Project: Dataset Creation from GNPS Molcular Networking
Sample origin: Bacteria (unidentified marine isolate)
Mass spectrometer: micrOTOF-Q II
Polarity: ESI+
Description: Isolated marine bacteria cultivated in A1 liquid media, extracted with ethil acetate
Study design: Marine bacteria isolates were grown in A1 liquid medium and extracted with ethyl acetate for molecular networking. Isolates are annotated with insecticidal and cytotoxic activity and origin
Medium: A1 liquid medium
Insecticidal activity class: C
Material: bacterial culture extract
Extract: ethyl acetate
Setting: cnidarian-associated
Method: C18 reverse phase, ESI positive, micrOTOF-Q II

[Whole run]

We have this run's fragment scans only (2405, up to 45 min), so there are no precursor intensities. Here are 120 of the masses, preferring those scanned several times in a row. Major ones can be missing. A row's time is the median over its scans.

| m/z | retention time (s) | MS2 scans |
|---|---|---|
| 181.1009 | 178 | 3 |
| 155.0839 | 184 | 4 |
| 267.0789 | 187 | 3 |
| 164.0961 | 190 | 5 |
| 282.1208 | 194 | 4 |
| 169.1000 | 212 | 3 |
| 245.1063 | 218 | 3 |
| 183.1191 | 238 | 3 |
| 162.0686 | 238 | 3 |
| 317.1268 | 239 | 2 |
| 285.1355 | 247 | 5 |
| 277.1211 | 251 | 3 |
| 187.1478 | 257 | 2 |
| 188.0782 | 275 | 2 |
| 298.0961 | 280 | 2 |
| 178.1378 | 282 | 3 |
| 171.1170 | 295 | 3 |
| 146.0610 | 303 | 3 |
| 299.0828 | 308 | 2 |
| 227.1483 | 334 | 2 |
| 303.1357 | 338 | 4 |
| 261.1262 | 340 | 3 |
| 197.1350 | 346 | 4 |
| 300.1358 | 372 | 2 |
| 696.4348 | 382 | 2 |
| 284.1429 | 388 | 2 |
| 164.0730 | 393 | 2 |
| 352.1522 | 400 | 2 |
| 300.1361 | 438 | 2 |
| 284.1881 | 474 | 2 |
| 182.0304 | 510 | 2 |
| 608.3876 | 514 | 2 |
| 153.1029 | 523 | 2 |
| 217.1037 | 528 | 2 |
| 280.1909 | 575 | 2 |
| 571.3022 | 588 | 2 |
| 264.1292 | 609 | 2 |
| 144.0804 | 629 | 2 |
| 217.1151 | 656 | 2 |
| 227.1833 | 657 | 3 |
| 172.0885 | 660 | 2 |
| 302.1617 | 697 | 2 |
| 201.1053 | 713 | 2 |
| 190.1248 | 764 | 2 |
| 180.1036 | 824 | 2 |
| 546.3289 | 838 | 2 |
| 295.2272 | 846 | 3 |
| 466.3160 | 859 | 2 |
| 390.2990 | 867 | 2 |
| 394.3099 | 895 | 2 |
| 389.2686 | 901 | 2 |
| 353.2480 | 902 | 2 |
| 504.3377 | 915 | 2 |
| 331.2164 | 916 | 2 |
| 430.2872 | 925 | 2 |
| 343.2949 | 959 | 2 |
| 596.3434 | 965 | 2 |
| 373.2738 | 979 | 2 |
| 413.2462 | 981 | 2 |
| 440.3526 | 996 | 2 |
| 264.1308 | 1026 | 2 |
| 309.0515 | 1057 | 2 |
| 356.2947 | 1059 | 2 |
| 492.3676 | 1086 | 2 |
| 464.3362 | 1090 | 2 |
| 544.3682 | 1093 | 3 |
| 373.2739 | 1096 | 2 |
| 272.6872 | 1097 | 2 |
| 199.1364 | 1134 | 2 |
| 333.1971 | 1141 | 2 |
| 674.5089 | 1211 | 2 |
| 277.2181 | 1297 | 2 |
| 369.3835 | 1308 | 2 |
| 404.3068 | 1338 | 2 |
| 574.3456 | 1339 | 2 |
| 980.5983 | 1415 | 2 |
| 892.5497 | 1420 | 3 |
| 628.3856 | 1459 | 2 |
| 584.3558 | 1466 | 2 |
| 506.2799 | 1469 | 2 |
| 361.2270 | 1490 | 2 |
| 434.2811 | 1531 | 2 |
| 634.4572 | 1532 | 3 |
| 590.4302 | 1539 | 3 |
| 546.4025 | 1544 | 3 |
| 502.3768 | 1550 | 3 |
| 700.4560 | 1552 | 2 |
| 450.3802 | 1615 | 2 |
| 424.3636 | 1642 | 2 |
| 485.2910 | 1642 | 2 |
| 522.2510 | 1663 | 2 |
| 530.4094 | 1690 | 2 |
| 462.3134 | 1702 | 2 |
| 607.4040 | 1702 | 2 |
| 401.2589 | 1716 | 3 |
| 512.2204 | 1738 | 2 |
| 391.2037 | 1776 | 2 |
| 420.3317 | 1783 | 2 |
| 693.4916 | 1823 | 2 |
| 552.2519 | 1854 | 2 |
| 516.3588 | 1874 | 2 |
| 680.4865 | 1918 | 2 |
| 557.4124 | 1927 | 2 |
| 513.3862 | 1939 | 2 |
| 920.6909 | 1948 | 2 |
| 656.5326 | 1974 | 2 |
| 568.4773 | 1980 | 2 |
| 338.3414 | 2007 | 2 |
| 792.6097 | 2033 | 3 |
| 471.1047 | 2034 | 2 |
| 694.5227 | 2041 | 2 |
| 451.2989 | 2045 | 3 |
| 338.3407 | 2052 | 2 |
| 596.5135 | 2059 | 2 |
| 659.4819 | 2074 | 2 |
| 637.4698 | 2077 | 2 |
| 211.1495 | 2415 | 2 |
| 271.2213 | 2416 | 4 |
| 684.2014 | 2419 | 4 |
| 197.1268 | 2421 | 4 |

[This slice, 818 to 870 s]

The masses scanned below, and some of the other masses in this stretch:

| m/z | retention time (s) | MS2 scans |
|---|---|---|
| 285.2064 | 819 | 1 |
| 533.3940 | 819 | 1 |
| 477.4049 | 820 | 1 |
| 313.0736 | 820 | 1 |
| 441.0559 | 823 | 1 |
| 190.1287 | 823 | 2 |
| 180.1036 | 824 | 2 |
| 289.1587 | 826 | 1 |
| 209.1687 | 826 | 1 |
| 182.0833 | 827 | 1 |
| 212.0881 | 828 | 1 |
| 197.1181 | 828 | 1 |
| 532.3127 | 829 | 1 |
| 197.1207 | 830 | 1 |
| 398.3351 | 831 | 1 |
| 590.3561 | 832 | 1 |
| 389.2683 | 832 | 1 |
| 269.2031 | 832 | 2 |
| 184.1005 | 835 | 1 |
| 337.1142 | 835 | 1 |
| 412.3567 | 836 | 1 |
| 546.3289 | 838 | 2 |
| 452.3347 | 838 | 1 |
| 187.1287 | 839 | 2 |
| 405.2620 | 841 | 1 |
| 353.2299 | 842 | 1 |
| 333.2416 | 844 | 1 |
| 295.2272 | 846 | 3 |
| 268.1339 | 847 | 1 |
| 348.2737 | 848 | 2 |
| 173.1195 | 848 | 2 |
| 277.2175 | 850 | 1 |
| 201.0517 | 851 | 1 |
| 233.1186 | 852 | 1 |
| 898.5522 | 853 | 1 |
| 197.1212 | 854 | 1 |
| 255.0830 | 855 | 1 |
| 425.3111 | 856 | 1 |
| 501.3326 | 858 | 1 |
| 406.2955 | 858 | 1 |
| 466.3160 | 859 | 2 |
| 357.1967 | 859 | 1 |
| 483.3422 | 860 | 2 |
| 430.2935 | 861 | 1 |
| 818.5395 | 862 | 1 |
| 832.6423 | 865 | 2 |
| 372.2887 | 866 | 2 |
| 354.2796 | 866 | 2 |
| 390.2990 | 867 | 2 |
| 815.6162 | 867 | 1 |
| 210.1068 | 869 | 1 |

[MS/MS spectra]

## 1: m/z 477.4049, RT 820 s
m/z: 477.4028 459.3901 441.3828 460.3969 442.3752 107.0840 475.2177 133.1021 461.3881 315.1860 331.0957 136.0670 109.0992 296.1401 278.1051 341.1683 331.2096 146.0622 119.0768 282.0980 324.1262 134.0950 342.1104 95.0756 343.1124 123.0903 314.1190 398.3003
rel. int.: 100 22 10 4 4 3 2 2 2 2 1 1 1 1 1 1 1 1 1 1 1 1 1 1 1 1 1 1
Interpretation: Best ion formula, uncertain: C29H53N2O3+. (p = 0.81).
Annotated peaks:
- 107.0840 = C8H11+
- 109.0992 = C8H13+
- 133.1021 = C10H13+
- 134.0950 = C9H12N+
- 441.3828 = C29H49N2O+ (loss of 2 H2O)
- 459.3901 = C29H51N2O2+ (loss of H2O)
- 477.4028 = precursor
Possible structures for C29H52N2O3 [M+H]+ (probability):
- Xestospongin b, CC1CN2CCCC3CCCCCCC4CCN5CCCC(O)(CCCCCCC1OC32)C5O4, p=0.21
- none of these, p=0.79

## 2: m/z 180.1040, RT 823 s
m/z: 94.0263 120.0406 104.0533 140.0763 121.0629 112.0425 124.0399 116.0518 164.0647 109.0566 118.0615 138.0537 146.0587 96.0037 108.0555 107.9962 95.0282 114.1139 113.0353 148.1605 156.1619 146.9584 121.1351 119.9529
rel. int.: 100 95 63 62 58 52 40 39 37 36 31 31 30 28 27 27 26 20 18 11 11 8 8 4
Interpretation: Best ion formula, uncertain: C10H14NO2+. This scan alone may not settle the call. Much of the strong signal is not assigned to this ion.

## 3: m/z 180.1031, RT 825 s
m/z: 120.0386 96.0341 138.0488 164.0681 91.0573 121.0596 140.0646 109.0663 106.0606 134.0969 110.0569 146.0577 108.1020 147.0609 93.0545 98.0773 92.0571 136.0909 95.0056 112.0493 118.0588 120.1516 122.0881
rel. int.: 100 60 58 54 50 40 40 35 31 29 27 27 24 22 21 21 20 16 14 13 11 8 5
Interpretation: Best ion formula, uncertain: C10H14NO2+. This scan alone may not settle the call. Much of the strong signal is not assigned to this ion.

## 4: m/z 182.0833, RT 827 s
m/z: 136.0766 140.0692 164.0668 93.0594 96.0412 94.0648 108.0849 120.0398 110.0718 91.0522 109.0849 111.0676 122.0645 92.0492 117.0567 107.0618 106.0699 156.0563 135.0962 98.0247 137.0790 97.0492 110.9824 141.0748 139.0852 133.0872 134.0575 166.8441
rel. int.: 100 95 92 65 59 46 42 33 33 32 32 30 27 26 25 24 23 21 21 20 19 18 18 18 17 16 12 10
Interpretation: The ion is C9H12NO3+. This scan alone may not settle the call. Much of the strong signal is not assigned to this ion.

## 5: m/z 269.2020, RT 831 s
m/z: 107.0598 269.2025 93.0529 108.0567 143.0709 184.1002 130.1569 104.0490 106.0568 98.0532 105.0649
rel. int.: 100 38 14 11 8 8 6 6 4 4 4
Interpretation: Ion C18H25N2+, likely [M+H]+ of C18H24N2; structure open. (p = 0.98).
Annotated peaks:
- 104.0490 = C7H6N+
- 107.0598 = C6H7N2+
- 130.1569 = C8H20N+
- 269.2025 = precursor

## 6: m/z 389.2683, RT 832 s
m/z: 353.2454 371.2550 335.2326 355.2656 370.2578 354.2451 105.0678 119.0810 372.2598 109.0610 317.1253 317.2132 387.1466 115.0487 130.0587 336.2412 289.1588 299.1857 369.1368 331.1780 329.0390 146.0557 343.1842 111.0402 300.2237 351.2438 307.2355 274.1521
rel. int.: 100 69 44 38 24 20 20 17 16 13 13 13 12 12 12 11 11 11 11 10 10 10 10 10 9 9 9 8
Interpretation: Best ion formula, uncertain: C24H37O4+. (p = 0.86). Likely class: Steroids and steroid derivatives.
Annotated peaks:
- 105.0678 = C8H9+
- 317.2132 = C20H29O3+ (loss of C4H8O)
- 335.2326 = C24H31O+ (loss of 3 H2O)
- 353.2454 = C24H33O2+ (loss of 2 H2O)
- 371.2550 = C24H35O3+ (loss of H2O)
Possible structures for C24H36O4 [M+H]+ (probability):
- 3,12-Diketocholanic acid, CC(CCC(=O)O)C1CCC2C3CCC4CC(=O)CCC4(C)C3CC(=O)C12C, p=0.10
- 3beta-Hydroxy-11-oxo-5beta-chol-8-en-24-oic Acid, CC(CCC(=O)O)C1CCC2C3=C(C(=O)CC21C)C1(C)CCC(O)CC1CC3, p=0.06
- 3alpha-Hydroxy-15-oxo-5beta-chol-8-en-24-oic Acid, CC(CCC(=O)O)C1CC(=O)C2C3=C(CCC21C)C1(C)CCC(O)CC1CC3, p=0.04
- CC(CCC(=O)O)C1CC(=O)C2=C3CCC4CC(O)CCC4(C)C3CCC21C, p=0.04
- none of these, p=0.76

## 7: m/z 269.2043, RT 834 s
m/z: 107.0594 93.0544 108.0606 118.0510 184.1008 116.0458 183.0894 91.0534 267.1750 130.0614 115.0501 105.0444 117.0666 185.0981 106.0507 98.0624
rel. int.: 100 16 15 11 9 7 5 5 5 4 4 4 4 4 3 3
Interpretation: Tentatively 6PPD, CC(C)CC(C)Nc1ccc(Nc2ccccc2)cc1 (C18H24N2, [M+H]+). (p = 0.58).
Annotated peaks:
- 91.0534 = C7H7+
- 107.0594 = C6H7N2+
- 183.0894 = C12H11N2+ (loss of C6H14)
Possible structures for C18H24N2 [M+H]+ (probability):
- 6PPD, CC(C)CC(C)Nc1ccc(Nc2ccccc2)cc1, p=0.58
- none of these, p=0.42

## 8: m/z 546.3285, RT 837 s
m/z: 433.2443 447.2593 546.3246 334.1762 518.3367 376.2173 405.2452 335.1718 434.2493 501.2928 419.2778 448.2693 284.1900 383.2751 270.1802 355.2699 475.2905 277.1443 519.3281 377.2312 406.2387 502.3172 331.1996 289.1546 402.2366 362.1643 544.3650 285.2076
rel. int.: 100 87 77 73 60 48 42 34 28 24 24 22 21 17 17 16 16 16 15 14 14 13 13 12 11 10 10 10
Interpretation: Ion C28H44N5O6+, likely [M+H]+ of C28H43N5O6; structure open. (p = 0.92). Likely class: Carboxylic acids and derivatives.
Annotated peaks:
- 270.1802 = C13H24N3O3+
- 284.1900 = C9H26N5O5+
- 334.1762 = C17H24N3O4+
- 335.1718 = C16H23N4O4+
- 377.2312 = C22H33O5+
- 447.2593 = C23H35N4O5+ (loss of C5H9NO)
- 475.2905 = C25H39N4O5+ (loss of C3H5NO)
- 518.3367 = C27H44N5O5+ (loss of CO)
- 546.3246 = precursor

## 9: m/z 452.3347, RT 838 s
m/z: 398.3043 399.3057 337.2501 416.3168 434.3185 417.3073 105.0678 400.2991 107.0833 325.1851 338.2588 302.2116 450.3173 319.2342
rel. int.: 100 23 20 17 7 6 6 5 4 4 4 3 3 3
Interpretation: Ion C26H46NO5+, likely [M+H]+ of C26H45NO5; structure open. (p = 0.95). Likely class: Steroids and steroid derivatives.
Annotated peaks:
- 105.0678 = C8H9+
- 107.0833 = C8H11+
- 337.2501 = C24H33O+
- 398.3043 = C26H40NO2+ (loss of 3 H2O)
- 400.2991 = C22H42NO5+ (loss of C4H4)
- 416.3168 = C26H42NO3+ (loss of 2 H2O)

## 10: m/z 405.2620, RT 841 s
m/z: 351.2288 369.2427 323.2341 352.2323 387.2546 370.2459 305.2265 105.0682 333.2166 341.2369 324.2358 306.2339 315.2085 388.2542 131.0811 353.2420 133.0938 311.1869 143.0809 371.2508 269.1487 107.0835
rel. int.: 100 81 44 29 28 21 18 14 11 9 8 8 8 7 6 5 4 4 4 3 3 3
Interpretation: Ion C24H37O5+, likely [M+H]+ of C24H36O5; structure open. (p = 0.88). Likely class: Steroids and steroid derivatives.
Annotated peaks:
- 105.0682 = C8H9+
- 305.2265 = C23H29+
- 315.2085 = C24H27+
- 323.2341 = C23H31O+
- 333.2166 = C24H29O+
- 351.2288 = C24H31O2+ (loss of 3 H2O)
- 369.2427 = C24H33O3+ (loss of 2 H2O)
- 387.2546 = C24H35O4+ (loss of H2O)
Possible structures for C24H36O5 [M+H]+ (probability):
- 7beta-hydroxy-3,12-dioxo-5beta-cholan-24-oate, CC(CCC(=O)O)C1CCC2C3C(O)CC4CC(=O)CCC4(C)C3CC(=O)C12C, p=0.29
- 2beta,3beta-Dihydroxy-6-oxo-5alpha-chol-7-en-24-oic acid, CC(CCC(=O)O)C1CCC2C3=CC(=O)C4CC(O)C(O)CC4(C)C3CCC21C, p=0.04
- 6,7-diketolithocholic acid, CC(CCC(=O)O)C1CCC2C3C(=O)C(=O)C4CC(O)CCC4(C)C3CCC12C, p=0.04
- none of these, p=0.63

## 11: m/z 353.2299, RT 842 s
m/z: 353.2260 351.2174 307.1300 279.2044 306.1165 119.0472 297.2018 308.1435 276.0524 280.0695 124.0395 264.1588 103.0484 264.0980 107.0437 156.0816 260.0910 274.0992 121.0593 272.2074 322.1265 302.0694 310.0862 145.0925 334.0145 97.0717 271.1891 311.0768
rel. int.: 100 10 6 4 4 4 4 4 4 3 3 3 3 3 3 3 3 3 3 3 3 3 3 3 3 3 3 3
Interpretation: The ion is C18H34NaO5+. Another ion of the same compound would help confirm this.

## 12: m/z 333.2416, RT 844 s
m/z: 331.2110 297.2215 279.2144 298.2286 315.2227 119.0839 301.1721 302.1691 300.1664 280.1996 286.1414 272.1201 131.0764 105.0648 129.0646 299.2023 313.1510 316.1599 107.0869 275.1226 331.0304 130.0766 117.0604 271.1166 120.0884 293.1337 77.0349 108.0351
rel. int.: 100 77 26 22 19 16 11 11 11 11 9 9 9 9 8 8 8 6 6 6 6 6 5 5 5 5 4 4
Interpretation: Best ion formula, uncertain: C21H33O3+.

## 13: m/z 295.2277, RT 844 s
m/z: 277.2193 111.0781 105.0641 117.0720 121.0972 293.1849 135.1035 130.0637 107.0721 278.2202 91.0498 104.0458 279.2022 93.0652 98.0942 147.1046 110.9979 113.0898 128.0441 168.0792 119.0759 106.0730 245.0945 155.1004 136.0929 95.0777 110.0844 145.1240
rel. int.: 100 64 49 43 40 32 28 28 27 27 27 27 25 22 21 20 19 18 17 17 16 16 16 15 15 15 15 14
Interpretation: The ion is C18H31O3+. This scan alone may not settle the call. Much of the strong signal is not assigned to this ion.

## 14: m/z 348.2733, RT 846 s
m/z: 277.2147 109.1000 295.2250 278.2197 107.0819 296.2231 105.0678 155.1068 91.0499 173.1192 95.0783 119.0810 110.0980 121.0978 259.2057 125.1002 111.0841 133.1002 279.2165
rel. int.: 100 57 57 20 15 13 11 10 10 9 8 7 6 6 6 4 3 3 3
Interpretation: Ion C18H38NO5+, likely [M+NH4]+ of C18H34O5; structure open. (p = 0.96).
Annotated peaks:
- 105.0678 = C8H9+
- 109.1000 = C8H13+
- 155.1068 = C9H15O2+
- 259.2057 = C18H27O+
- 277.2147 = C18H29O2+
- 295.2250 = C18H31O3+ (loss of 2 H2O + NH3)
- 296.2231 = C17H30NO3+

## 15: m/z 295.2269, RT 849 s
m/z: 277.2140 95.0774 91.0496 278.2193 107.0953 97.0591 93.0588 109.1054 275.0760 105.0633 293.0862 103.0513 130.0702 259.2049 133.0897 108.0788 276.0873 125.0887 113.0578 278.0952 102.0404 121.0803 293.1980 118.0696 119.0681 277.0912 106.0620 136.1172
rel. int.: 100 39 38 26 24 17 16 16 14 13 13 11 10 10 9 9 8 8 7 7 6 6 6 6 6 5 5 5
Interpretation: Appears at about the same time as scan 14, and together they fit one molecule, C18H34O5, as [M+NH4]+ there and [M+H-2H2O]+ here. The ion is then C18H31O3+.

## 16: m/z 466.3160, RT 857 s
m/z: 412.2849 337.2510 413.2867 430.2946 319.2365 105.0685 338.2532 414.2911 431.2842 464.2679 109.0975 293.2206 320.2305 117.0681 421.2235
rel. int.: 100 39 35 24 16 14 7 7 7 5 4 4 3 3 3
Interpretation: Tentatively glycocholic acid, CC(CCC(=O)NCC(=O)O)C1CCC2C3C(O)CC4CC(O)CCC4(C)C3CC(O)C12C (C26H43NO6, [M+H]+). (p = 0.56). Likely class: Steroids and steroid derivatives.
Annotated peaks:
- 105.0685 = C8H9+
- 337.2510 = C24H33O+
- 412.2849 = C26H38NO3+ (loss of 3 H2O)
- 430.2946 = C26H40NO4+ (loss of 2 H2O)
Possible structures for C26H43NO6 [M+H]+ (probability):
- glycocholic acid, CC(CCC(=O)NCC(=O)O)C1CCC2C3C(O)CC4CC(O)CCC4(C)C3CC(O)C12C, p=0.56
- CC(CCC(=O)NCC(=O)O)C1CCC2C3(O)CCC4CC(O)CCC4(C)C3CC(O)C12C, p=0.12
- none of these, p=0.32

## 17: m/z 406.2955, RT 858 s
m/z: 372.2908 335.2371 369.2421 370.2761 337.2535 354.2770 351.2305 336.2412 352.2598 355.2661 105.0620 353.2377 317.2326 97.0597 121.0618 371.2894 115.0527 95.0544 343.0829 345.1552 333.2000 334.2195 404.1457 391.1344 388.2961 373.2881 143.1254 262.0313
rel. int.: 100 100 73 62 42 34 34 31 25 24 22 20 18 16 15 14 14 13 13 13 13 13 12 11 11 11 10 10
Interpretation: Best ion formula, uncertain: C24H40NO4+.

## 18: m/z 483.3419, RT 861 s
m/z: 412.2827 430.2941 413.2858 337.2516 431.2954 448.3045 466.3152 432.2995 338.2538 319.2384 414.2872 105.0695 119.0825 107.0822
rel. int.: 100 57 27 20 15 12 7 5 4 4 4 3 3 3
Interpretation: Appears at about the same time as scan 16, and together they fit one molecule, C26H43NO6, as [M+H]+ there and [M+NH4]+ here. glycocholic acid, CC(CCC(=O)NCC(=O)O)C1CCC2C3C(O)CC4CC(O)CCC4(C)C3CC(O)C12C or a close isomer (C26H43NO6, [M+NH4]+). (p = 1.00). Likely class: Steroids and steroid derivatives.
Annotated peaks:
- 337.2516 = C24H33O+
- 412.2827 = C26H38NO3+
- 430.2941 = C26H40NO4+ (loss of 2 H2O + NH3)
- 448.3045 = C26H42NO5+ (loss of H2O + NH3)
- 466.3152 = C26H44NO6+ (loss of NH3)
Possible structures for C26H43NO6 [M+NH4]+ (probability):
- glycocholic acid, CC(CCC(=O)NCC(=O)O)C1CCC2C3C(O)CC4CC(O)CCC4(C)C3CC(O)C12C, p=0.36
- CC(CCC(=O)NCC(=O)O)C1CCC2C3(O)CCC4CC(O)CCC4(C)C3CC(O)C12C, p=0.15
- glycohyocholic acid, CC(CCC(=O)NCC(=O)O)C1CCC2C3C(O)C(O)C4CC(O)CCC4(C)C3CCC12C, p=0.13
- CC(CCC(=O)NCC(=O)O)C1CCC2C3CC(O)C4CC(O)CCC4(C)C3CC(O)C12C, p=0.12
- none of these, p=0.24

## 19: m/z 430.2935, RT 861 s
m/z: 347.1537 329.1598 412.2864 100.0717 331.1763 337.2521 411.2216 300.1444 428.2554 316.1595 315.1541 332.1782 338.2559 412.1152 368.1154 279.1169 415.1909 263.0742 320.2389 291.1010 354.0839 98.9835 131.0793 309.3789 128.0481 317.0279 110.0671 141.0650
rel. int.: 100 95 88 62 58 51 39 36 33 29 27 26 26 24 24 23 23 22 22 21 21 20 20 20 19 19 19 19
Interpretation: The ion is C24H41NNaO4+. Another ion of the same compound would help confirm this.

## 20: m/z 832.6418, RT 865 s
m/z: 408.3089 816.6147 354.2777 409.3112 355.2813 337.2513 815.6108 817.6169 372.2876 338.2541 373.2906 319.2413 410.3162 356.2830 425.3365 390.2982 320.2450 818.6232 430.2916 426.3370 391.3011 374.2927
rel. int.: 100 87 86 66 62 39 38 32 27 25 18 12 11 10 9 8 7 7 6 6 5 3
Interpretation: Best ion formula, uncertain: C48H86N3O8+. Another ion of the same compound would help confirm this. (p = 0.88).
Annotated peaks:
- 319.2413 = C24H31+
- 337.2513 = C24H33O+
- 354.2777 = C24H36NO+
- 355.2813 = C21H39O4+
- 426.3370 = C28H44NO2+
- 815.6108 = C48H83N2O8+ (loss of NH3)

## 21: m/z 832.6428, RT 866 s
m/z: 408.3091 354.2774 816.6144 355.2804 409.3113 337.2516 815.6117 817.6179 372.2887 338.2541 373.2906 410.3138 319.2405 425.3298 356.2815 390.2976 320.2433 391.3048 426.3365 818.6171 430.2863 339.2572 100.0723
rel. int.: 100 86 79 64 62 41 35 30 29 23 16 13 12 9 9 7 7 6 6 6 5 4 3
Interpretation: Best ion formula, uncertain: C48H86N3O8+. Another ion of the same compound would help confirm this. (p = 0.86).
Annotated peaks:
- 319.2405 = C24H31+
- 320.2433 = C16H34NO5+
- 337.2516 = C24H33O+
- 355.2804 = C21H39O4+
- 372.2887 = C24H38NO2+
- 426.3365 = C28H44NO2+
- 815.6117 = C48H83N2O8+ (loss of NH3)
- 816.6144 = C47H82N3O8+ (loss of CH4)
- 818.6171 = C47H84N3O8+ (loss of CH2)

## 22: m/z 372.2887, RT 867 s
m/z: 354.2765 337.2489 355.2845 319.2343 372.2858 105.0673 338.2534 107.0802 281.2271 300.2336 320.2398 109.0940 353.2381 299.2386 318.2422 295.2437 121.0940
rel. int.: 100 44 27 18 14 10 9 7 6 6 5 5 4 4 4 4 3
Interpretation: The ion is C24H38NO2+. (p = 0.97). Likely class: Steroids and steroid derivatives.
Annotated peaks:
- 281.2271 = C21H29+ (loss of C3H9NO2)
- 299.2386 = C21H31O+ (loss of C3H7NO)
- 300.2336 = C20H30NO+ (loss of C4H8O)
- 337.2489 = C24H33O+ (loss of H2O + NH3)
- 354.2765 = C24H36NO+ (loss of H2O)
- 372.2858 = precursor
Possible structures (probability):
- CC(CCC(N)=O)C1CCC2C3C(O)CC4CC(O)CCC4(C)C3CC(O)C12C as [M+H-2H2O]+, p=0.24
- CC(CCC(N)=O)C1CCC2=C3CCC4CC(O)CCC4(C)C3CC(O)C21C as [M+H-H2O]+, p=0.20
- CC(CCC(N)=O)C1CCC2C3C(=O)CC4CC(O)CCC4(C)C3CCC12C as [M+H-H2O]+, p=0.07
- none of these, p=0.49

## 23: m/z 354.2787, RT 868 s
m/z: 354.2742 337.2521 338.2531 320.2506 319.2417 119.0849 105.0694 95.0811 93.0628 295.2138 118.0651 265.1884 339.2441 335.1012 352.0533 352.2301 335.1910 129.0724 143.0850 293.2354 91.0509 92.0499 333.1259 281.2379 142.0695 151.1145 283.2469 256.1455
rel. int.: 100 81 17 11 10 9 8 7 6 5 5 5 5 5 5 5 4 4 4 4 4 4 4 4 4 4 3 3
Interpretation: Best ion formula, uncertain: C24H36NO+. (p = 0.57).
Annotated peaks:
- 92.0499 = C6H6N+
- 105.0694 = C8H9+
- 118.0651 = C8H8N+
- 119.0849 = C9H11+
- 143.0850 = C11H11+
- 319.2417 = C24H31+ (loss of H2O + NH3)
- 337.2521 = C24H33O+ (loss of NH3)
- 354.2742 = precursor

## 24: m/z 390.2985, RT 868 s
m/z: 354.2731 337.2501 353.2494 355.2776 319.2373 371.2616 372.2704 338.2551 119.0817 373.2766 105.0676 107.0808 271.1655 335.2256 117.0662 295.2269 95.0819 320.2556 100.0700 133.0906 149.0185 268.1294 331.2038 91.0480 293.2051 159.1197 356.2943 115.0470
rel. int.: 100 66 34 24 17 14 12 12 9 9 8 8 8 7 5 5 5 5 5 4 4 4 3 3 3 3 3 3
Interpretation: Best ion formula, uncertain: C24H40NO3+. This scan alone may not settle the call.

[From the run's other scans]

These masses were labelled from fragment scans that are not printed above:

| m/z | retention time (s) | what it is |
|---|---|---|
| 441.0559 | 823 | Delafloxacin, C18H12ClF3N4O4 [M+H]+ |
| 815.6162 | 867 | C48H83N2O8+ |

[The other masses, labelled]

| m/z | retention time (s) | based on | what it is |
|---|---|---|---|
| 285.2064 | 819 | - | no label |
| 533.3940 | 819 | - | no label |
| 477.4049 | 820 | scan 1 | tentatively C29H53N2O3+ |
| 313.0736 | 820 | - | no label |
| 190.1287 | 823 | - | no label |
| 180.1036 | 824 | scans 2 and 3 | tentatively C10H14NO2+ (the spectrum may be mixed) |
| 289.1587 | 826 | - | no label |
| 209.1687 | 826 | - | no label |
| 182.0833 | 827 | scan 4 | probably C9H12NO3+ (the spectrum may be mixed) |
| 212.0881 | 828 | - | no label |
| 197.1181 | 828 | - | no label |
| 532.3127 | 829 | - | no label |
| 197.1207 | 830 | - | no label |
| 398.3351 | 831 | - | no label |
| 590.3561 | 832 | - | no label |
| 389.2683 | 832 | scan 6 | tentatively C24H37O4+ |
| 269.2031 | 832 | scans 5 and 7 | tentatively 6PPD, C18H24N2 [M+H]+, usually a lab contaminant |
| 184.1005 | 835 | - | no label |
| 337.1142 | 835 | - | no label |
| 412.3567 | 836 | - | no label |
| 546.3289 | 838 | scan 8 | probably C28H43N5O6 [M+H]+ |
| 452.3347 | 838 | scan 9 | probably C26H45NO5 [M+H]+ |
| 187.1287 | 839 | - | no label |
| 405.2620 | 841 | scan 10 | probably C24H36O5 [M+H]+ |
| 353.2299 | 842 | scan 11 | probably C18H34NaO5+ |
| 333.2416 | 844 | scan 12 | tentatively C21H33O3+ |
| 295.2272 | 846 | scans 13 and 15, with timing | probably [M+H-2H2O]+ of the molecule that gives 348.2737 (C18H34O5) |
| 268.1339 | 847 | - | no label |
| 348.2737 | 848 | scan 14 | probably C18H34O5 [M+NH4]+ |
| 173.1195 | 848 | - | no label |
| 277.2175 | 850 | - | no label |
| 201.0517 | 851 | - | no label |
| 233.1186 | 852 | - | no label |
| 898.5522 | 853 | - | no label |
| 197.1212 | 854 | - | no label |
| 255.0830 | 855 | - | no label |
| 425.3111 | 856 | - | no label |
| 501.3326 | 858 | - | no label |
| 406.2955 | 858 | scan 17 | tentatively C24H40NO4+ |
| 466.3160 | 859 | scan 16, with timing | probably [M+H]+ of the molecule that gives 483.3422 (glycocholic acid or an isomer) |
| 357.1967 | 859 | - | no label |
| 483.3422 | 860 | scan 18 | glycocholic acid or an isomer, C26H43NO6 [M+NH4]+ |
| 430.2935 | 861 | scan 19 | probably C24H41NNaO4+ |
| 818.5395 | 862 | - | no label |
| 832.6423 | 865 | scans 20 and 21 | tentatively C48H86N3O8+ |
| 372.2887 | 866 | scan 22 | C24H38NO2+ |
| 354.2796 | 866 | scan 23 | tentatively C24H36NO+ |
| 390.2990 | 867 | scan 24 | tentatively C24H40NO3+ |
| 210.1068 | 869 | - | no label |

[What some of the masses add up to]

- At 848 s, 2 masses probably come from one molecule, C18H34O5: 348.2737 [M+NH4]+ and 295.2272 [M+H-2H2O]+.
- At 860 s, 2 masses probably come from one molecule, glycocholic acid or an isomer (C26H43NO6): 483.3422 [M+NH4]+ and 466.3160 [M+H]+.